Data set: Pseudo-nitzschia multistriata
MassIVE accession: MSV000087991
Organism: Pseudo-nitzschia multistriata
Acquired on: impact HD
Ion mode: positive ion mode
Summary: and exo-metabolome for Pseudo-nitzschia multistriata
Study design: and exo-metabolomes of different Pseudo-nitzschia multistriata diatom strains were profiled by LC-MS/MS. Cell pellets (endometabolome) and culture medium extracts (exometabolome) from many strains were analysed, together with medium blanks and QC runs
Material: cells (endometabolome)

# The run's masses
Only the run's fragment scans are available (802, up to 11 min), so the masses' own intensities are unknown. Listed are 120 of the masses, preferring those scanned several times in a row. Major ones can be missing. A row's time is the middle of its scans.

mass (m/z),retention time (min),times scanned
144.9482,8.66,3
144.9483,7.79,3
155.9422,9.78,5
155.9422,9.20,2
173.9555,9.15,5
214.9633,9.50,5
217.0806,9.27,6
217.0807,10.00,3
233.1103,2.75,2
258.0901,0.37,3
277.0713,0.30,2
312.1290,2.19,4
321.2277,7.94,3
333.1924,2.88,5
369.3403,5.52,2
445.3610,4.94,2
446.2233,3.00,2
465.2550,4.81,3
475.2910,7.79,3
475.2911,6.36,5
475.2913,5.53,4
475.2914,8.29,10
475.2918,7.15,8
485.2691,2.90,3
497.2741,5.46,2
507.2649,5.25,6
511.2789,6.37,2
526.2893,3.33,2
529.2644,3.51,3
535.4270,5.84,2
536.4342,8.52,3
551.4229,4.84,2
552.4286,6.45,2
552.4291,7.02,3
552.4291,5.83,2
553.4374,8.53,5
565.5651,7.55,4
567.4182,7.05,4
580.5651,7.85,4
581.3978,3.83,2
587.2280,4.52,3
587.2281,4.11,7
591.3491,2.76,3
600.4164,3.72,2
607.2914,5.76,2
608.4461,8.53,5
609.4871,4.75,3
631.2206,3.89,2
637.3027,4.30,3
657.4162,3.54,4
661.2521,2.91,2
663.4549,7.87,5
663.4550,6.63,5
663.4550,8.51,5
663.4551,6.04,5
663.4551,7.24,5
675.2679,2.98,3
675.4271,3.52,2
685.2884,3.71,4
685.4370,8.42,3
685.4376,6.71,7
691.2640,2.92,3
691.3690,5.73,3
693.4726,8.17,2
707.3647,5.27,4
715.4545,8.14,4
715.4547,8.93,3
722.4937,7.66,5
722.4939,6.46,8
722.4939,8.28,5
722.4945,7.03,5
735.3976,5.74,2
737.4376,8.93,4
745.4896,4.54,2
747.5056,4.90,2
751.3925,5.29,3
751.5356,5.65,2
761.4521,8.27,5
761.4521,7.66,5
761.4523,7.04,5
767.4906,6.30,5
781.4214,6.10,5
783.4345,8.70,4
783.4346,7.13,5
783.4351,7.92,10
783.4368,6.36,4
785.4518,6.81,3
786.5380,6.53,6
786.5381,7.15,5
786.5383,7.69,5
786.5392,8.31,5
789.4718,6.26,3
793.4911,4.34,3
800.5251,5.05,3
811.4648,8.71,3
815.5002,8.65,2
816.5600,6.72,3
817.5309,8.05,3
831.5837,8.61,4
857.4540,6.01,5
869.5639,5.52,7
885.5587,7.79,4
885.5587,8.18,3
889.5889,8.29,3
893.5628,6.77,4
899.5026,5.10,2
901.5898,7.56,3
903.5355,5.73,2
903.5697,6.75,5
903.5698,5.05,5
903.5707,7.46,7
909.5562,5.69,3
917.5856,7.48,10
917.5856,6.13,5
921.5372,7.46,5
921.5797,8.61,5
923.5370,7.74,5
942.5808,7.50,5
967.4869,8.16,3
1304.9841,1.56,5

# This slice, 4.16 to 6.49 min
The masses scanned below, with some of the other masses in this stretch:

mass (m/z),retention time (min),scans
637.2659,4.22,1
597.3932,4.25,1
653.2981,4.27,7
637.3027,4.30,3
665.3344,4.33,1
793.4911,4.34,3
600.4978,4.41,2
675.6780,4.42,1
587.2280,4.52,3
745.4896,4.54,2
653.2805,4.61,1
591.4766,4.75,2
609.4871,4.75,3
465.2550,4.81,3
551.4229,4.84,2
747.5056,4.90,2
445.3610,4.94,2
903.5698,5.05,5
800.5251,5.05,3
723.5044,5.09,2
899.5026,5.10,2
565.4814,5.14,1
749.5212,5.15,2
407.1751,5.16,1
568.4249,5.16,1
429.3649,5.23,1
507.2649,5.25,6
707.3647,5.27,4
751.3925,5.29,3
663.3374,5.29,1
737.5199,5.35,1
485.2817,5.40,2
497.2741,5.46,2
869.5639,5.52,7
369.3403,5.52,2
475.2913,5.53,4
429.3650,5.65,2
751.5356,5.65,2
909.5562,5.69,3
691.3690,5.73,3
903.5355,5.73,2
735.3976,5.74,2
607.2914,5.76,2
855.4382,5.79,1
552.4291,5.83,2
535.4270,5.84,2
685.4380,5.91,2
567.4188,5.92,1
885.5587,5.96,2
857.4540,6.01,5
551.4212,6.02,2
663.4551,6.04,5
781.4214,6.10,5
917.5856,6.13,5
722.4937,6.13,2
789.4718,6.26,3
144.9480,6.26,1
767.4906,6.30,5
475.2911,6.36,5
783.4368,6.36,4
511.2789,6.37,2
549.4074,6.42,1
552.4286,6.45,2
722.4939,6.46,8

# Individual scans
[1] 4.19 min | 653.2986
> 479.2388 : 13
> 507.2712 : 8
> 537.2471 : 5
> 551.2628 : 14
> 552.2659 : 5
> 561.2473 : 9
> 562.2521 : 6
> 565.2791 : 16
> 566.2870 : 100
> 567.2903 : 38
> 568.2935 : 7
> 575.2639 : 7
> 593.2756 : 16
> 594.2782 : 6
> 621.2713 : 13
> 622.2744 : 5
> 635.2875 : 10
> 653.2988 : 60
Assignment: Losses from the precursor: H2O to 635.2875, CH4O to 621.2713, C2H4O2 to 593.2756. Likely formula C37H40N4O7 ([M+H]+, ion C37H41N4O7+).

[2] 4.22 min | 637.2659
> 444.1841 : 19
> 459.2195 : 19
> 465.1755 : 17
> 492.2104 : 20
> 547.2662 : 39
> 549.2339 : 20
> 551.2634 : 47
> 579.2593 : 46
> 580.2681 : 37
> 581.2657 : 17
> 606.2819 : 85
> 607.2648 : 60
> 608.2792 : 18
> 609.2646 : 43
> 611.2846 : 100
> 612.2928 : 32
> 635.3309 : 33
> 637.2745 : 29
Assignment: Losses from the precursor: C3H2O3 to 551.2634. Best ion formula, uncertain: C36H37N4O7+. A better scan would help confirm this.

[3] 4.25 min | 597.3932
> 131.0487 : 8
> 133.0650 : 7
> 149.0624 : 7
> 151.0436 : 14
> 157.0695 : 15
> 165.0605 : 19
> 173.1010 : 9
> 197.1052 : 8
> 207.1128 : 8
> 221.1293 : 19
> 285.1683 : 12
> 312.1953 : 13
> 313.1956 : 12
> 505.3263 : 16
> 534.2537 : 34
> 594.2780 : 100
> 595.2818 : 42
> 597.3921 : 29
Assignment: By mass alone: 131.0487 C9H7O+.

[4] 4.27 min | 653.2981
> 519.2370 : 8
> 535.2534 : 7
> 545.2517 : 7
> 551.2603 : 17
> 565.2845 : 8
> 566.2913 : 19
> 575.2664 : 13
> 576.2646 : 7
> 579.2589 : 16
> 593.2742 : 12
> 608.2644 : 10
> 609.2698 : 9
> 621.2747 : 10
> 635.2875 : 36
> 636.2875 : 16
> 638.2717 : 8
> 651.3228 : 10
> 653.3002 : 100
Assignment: Losses from the precursor: H2O to 635.2875, C2H4O2 to 593.2742. Likely formula C37H40N4O7 ([M+H]+, ion C37H41N4O7+). Class: Tetrapyrroles and derivatives.

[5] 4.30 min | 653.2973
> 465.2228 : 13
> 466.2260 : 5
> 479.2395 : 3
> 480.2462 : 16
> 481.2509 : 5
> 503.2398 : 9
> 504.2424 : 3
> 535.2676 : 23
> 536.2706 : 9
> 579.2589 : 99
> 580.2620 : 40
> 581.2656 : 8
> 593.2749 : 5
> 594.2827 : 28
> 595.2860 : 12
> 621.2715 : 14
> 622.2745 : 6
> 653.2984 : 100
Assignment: Losses from the precursor: CH4O to 621.2715. Likely formula C37H40N4O7 ([M+H]+, ion C37H41N4O7+).
Structure candidates for C37H40N4O7 [M+H]+, most likely first:
  C=Cc1c2[nH]c(c1C)C=C1N=C(C(=C(O)C(=O)OC)C3=NC(=CC4=NC(=C2)C(C)=C4CC)C(C)=C3C(=O)OC)C(CCC(=O)OC)C1C (0.13)
  other (0.87)

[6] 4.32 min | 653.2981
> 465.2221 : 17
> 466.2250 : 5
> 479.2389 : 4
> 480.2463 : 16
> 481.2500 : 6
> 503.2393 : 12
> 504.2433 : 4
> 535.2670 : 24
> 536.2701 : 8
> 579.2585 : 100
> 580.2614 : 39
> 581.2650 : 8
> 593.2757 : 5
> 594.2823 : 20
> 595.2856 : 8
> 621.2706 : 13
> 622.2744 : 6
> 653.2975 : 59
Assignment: Losses from the precursor: CH4O to 621.2706. Likely formula C37H40N4O7 ([M+H]+, ion C37H41N4O7+).
Structure candidates for C37H40N4O7 [M+H]+, most likely first:
  C=Cc1c2[nH]c(c1C)C=C1N=C(C(=C(O)C(=O)OC)C3=NC(=CC4=NC(=C2)C(C)=C4CC)C(C)=C3C(=O)OC)C(CCC(=O)OC)C1C (0.13)
  other (0.87)

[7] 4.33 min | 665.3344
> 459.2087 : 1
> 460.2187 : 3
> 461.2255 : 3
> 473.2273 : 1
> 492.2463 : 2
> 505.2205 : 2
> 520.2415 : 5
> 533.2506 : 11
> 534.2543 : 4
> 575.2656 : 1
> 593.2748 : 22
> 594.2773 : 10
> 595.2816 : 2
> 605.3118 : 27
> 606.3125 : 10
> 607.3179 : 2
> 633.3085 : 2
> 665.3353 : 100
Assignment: Losses from the precursor: C2H4O2 to 605.3118. Best ion formula, uncertain: C39H45N4O6+.
Structure candidates for C39H44N4O6 [M+H]+, most likely first:
  CC=CCOC(=O)CCC1C2=C3c4[nH]c(c(C)c4C(=O)C3C(=O)OC)C=c3[nH]c(c(C=O)c3CC)=Cc3[nH]c(c(C)c3CC)C=C(N2)C1C (0.14)
  C=CC1=C2C=c3[nH]c(c(CC)c3C)=Cc3[nH]c4c(c3C)C(=O)C(C(=O)OC)C4=C3NC(=CC(=C1C)[NH+]2[O-])C(C)C3CCC(=O)OCC=CC (0.07)
  C=Cc1c2[nH]c(c1C)C=C1NC(=C3C4=C(C(=O)C3C(=O)OC)C(C)=C(C=c3[nH]c(c(C)c3CC)=C2)[NH+]4[O-])C(CCC(=O)OCC=CC)C1C (0.06)
  C=Cc1c2[nH]c(c1C)C=C1C(C)C(CCC(=O)OCC=CC)C(=C3c4[nH]c(c(C)c4C(=O)C3C(=O)OC)C=c3[nH]c(c(C)c3CC)=C2)[NH+]1[O-] (0.04)
  other (0.69)

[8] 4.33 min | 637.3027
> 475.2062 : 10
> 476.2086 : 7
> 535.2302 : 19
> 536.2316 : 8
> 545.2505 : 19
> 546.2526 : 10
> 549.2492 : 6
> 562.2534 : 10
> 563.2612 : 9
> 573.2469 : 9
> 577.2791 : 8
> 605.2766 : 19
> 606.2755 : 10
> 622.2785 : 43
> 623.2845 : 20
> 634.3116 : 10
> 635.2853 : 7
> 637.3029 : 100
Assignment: Losses from the precursor: CH4O to 605.2766, C2H4O2 to 577.2791. Likely formula C37H40N4O6 ([M+H]+, ion C37H41N4O6+). Class: Tetrapyrroles and derivatives. A better scan would help confirm this.
Structure candidates for C37H40N4O6 [M+H]+, most likely first:
  C=Cc1c(C)c2cc3[nH]c(cc4nc(c(CC(=O)OC)c5nc(cc1[nH]2)C(C)=C5C(=O)OC)C(CCC(=O)OC)C4C)c(C)c3C=C (0.30)
  C=Cc1cc2cc3[nH]c(cc4nc(cc5nc(cc1[nH]2)C(C)=C5CCC(=O)OC)C(CCC(=O)OC)=C4C)c(C)c3CCC(=O)OC (0.03)
  other (0.67)

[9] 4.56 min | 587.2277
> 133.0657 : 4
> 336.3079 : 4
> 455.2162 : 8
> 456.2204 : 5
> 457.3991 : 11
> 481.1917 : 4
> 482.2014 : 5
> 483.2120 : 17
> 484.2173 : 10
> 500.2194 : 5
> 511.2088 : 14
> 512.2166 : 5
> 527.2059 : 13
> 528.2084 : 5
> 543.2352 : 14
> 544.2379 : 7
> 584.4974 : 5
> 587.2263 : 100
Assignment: Losses from the precursor: C2H4O2 to 527.2059.

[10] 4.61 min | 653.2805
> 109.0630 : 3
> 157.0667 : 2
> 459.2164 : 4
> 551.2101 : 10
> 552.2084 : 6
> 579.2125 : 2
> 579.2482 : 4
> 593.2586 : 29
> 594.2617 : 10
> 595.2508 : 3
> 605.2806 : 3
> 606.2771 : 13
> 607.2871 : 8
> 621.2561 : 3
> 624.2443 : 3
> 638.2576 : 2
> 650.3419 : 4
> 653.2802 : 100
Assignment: Losses from the precursor: C2H4O2 to 593.2586.

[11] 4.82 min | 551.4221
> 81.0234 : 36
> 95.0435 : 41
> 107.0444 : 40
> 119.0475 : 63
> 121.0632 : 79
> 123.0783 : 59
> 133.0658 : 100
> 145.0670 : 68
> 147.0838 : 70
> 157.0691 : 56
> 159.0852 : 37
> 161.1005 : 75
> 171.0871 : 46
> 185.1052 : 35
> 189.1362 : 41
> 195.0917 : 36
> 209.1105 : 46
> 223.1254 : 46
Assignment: By mass alone: 171.0871 C6H11N4O2+.

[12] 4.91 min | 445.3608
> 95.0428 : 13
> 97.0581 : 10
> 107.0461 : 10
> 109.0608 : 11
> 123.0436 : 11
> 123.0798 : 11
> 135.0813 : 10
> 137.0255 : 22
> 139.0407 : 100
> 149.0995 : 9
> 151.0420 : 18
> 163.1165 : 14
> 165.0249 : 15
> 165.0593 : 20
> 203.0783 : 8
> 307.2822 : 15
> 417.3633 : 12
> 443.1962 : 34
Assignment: By mass alone: 123.0436 C7H7O2+.

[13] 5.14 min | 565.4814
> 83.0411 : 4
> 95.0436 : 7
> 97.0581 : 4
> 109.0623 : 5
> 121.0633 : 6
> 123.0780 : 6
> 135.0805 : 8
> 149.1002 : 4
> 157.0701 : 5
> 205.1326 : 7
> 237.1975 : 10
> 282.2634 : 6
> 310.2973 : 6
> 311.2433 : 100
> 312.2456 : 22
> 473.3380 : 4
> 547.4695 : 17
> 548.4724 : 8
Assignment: Losses from the precursor: H2O to 547.4695. By mass alone: 135.0805 C9H11O+.

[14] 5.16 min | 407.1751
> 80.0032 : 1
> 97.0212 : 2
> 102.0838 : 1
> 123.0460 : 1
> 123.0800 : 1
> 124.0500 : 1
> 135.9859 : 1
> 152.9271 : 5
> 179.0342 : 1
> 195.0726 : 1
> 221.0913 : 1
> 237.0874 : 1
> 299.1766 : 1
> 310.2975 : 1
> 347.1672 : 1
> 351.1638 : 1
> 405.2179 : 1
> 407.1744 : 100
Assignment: By mass alone: 124.0500 C5H6N3O+, 123.0800 C8H11O+.

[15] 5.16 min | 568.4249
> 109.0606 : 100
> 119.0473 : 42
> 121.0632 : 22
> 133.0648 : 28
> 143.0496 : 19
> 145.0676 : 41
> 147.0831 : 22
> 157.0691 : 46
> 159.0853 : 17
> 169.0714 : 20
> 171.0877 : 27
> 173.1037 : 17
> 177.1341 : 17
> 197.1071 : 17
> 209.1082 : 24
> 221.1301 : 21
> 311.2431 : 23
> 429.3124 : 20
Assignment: By mass alone: 173.1037 C6H13N4O2+, 171.0877 C6H11N4O2+.

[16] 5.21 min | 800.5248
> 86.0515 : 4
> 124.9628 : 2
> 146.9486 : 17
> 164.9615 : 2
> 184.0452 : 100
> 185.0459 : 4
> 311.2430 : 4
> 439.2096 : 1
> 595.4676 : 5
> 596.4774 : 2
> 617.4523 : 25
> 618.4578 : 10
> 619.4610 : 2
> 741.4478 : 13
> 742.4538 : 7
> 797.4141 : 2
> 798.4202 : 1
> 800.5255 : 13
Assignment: Best ion formula, uncertain: C44H76NNaO8P+.

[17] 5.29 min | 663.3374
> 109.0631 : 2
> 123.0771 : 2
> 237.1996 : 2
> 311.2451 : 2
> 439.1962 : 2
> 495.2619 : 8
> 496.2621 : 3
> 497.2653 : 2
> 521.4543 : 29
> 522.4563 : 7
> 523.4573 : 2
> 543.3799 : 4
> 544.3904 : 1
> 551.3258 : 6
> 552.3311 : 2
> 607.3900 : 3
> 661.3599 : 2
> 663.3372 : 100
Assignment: Best ion formula, uncertain: C31H47N6O10+. This spectrum alone may not be enough to confirm it.

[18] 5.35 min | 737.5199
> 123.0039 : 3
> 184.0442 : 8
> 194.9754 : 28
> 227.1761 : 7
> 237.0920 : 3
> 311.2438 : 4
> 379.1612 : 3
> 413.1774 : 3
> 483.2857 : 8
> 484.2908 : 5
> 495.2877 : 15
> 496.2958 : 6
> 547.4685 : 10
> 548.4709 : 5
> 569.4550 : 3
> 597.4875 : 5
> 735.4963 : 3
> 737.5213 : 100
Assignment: Unknown.

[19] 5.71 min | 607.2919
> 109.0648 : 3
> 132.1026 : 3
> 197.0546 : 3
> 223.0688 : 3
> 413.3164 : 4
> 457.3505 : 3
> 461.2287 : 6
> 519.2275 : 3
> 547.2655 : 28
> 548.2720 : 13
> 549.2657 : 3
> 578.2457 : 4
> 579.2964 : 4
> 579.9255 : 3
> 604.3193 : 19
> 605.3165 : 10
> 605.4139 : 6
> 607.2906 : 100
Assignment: Losses from the precursor: CO to 579.2964. By mass alone: 109.0648 C7H9O+.

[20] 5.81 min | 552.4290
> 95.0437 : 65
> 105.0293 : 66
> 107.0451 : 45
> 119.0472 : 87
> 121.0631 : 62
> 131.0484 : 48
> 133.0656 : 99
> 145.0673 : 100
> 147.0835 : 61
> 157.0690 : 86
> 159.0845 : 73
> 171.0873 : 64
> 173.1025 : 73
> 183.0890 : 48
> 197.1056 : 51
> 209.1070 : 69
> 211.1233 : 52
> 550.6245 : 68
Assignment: By mass alone: 171.0873 C6H11N4O2+.

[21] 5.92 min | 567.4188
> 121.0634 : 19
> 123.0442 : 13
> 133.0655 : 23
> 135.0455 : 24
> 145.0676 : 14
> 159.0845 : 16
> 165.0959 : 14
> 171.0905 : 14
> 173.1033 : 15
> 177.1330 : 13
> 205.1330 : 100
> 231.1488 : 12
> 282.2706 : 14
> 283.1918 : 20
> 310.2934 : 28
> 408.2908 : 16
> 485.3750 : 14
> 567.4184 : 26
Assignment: By mass alone: 173.1033 C6H13N4O2+, 123.0442 C7H7O2+.

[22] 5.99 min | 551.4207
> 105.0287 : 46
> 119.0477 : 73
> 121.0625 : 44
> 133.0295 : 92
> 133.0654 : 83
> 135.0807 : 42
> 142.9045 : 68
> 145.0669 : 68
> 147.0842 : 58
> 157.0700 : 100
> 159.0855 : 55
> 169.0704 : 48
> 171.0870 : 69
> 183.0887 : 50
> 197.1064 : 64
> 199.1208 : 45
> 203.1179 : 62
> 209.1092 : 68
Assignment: By mass alone: 135.0807 C9H11O+.

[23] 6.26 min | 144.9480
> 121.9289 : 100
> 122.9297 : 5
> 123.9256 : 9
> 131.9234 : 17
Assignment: Reads as inorganic or metal-containing ion.

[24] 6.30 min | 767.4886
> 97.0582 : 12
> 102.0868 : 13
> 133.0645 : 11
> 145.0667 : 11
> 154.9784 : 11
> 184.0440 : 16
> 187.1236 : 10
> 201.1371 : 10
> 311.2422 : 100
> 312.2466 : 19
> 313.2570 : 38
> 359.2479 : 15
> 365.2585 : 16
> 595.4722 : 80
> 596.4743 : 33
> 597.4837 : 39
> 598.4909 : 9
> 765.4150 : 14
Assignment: Best ion formula, uncertain: C42H72O10P+.

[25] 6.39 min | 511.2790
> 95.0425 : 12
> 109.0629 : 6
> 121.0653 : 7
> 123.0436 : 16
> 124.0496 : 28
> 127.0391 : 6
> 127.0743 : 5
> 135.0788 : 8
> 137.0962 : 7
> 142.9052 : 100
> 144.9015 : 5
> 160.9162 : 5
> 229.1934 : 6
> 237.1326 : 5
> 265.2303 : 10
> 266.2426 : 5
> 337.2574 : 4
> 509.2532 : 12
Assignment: By mass alone: 137.0962 C9H13O+, 127.0391 C6H7O3+, 123.0436 C7H7O2+, 121.0653 C8H9O+.

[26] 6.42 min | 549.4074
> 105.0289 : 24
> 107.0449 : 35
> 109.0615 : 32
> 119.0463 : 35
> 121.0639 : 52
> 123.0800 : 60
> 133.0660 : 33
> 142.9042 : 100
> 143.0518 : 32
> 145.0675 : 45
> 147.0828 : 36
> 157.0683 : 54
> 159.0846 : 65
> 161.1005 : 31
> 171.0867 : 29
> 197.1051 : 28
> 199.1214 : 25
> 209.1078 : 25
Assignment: By mass alone: 123.0800 C8H11O+.

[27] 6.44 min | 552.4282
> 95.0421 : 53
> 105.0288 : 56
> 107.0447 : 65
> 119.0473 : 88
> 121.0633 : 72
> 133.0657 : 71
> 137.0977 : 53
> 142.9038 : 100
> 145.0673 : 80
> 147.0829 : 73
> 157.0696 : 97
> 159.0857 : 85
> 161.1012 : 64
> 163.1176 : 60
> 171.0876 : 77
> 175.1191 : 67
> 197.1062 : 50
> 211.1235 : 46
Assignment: By mass alone: 171.0876 C6H11N4O2+.

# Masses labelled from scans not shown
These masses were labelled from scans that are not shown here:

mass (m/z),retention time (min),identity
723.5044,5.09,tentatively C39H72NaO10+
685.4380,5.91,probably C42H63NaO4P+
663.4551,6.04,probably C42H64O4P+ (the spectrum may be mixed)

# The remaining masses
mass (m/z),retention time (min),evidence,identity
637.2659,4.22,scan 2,tentatively C36H37N4O7+
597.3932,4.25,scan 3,unassigned
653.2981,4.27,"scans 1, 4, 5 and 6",probably C37H40N4O7 [M+H]+
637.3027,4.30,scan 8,probably C37H40N4O6 [M+H]+
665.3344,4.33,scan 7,tentatively C39H45N4O6+
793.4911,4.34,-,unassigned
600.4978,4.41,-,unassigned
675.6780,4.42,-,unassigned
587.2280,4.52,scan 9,unassigned
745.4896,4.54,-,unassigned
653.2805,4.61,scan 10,unassigned
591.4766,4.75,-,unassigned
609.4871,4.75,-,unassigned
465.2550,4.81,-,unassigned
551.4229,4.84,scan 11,unassigned
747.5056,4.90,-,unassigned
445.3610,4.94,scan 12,unassigned
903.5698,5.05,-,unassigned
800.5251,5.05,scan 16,tentatively C44H76NNaO8P+
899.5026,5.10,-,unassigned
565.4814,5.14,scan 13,unassigned
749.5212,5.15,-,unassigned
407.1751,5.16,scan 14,unassigned
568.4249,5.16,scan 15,unassigned
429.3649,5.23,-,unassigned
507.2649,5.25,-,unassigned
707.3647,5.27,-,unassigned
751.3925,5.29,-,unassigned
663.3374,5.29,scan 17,tentatively C31H47N6O10+
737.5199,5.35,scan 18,unassigned
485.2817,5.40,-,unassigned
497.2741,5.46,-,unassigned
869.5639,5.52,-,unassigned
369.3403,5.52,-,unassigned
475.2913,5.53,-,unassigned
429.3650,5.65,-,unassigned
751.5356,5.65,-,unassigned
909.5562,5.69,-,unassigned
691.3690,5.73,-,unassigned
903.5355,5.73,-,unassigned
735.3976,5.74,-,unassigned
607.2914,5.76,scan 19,unassigned
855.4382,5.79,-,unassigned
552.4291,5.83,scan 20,unassigned
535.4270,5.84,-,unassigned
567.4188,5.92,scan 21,unassigned
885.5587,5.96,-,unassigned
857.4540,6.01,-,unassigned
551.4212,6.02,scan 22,unassigned
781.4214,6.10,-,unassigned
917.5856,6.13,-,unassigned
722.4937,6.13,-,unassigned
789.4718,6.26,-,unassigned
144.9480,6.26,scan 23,probably an inorganic or metal-containing ion
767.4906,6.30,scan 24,tentatively C42H72O10P+
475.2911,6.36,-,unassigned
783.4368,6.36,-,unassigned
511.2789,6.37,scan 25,unassigned
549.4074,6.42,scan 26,unassigned
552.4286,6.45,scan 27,unassigned
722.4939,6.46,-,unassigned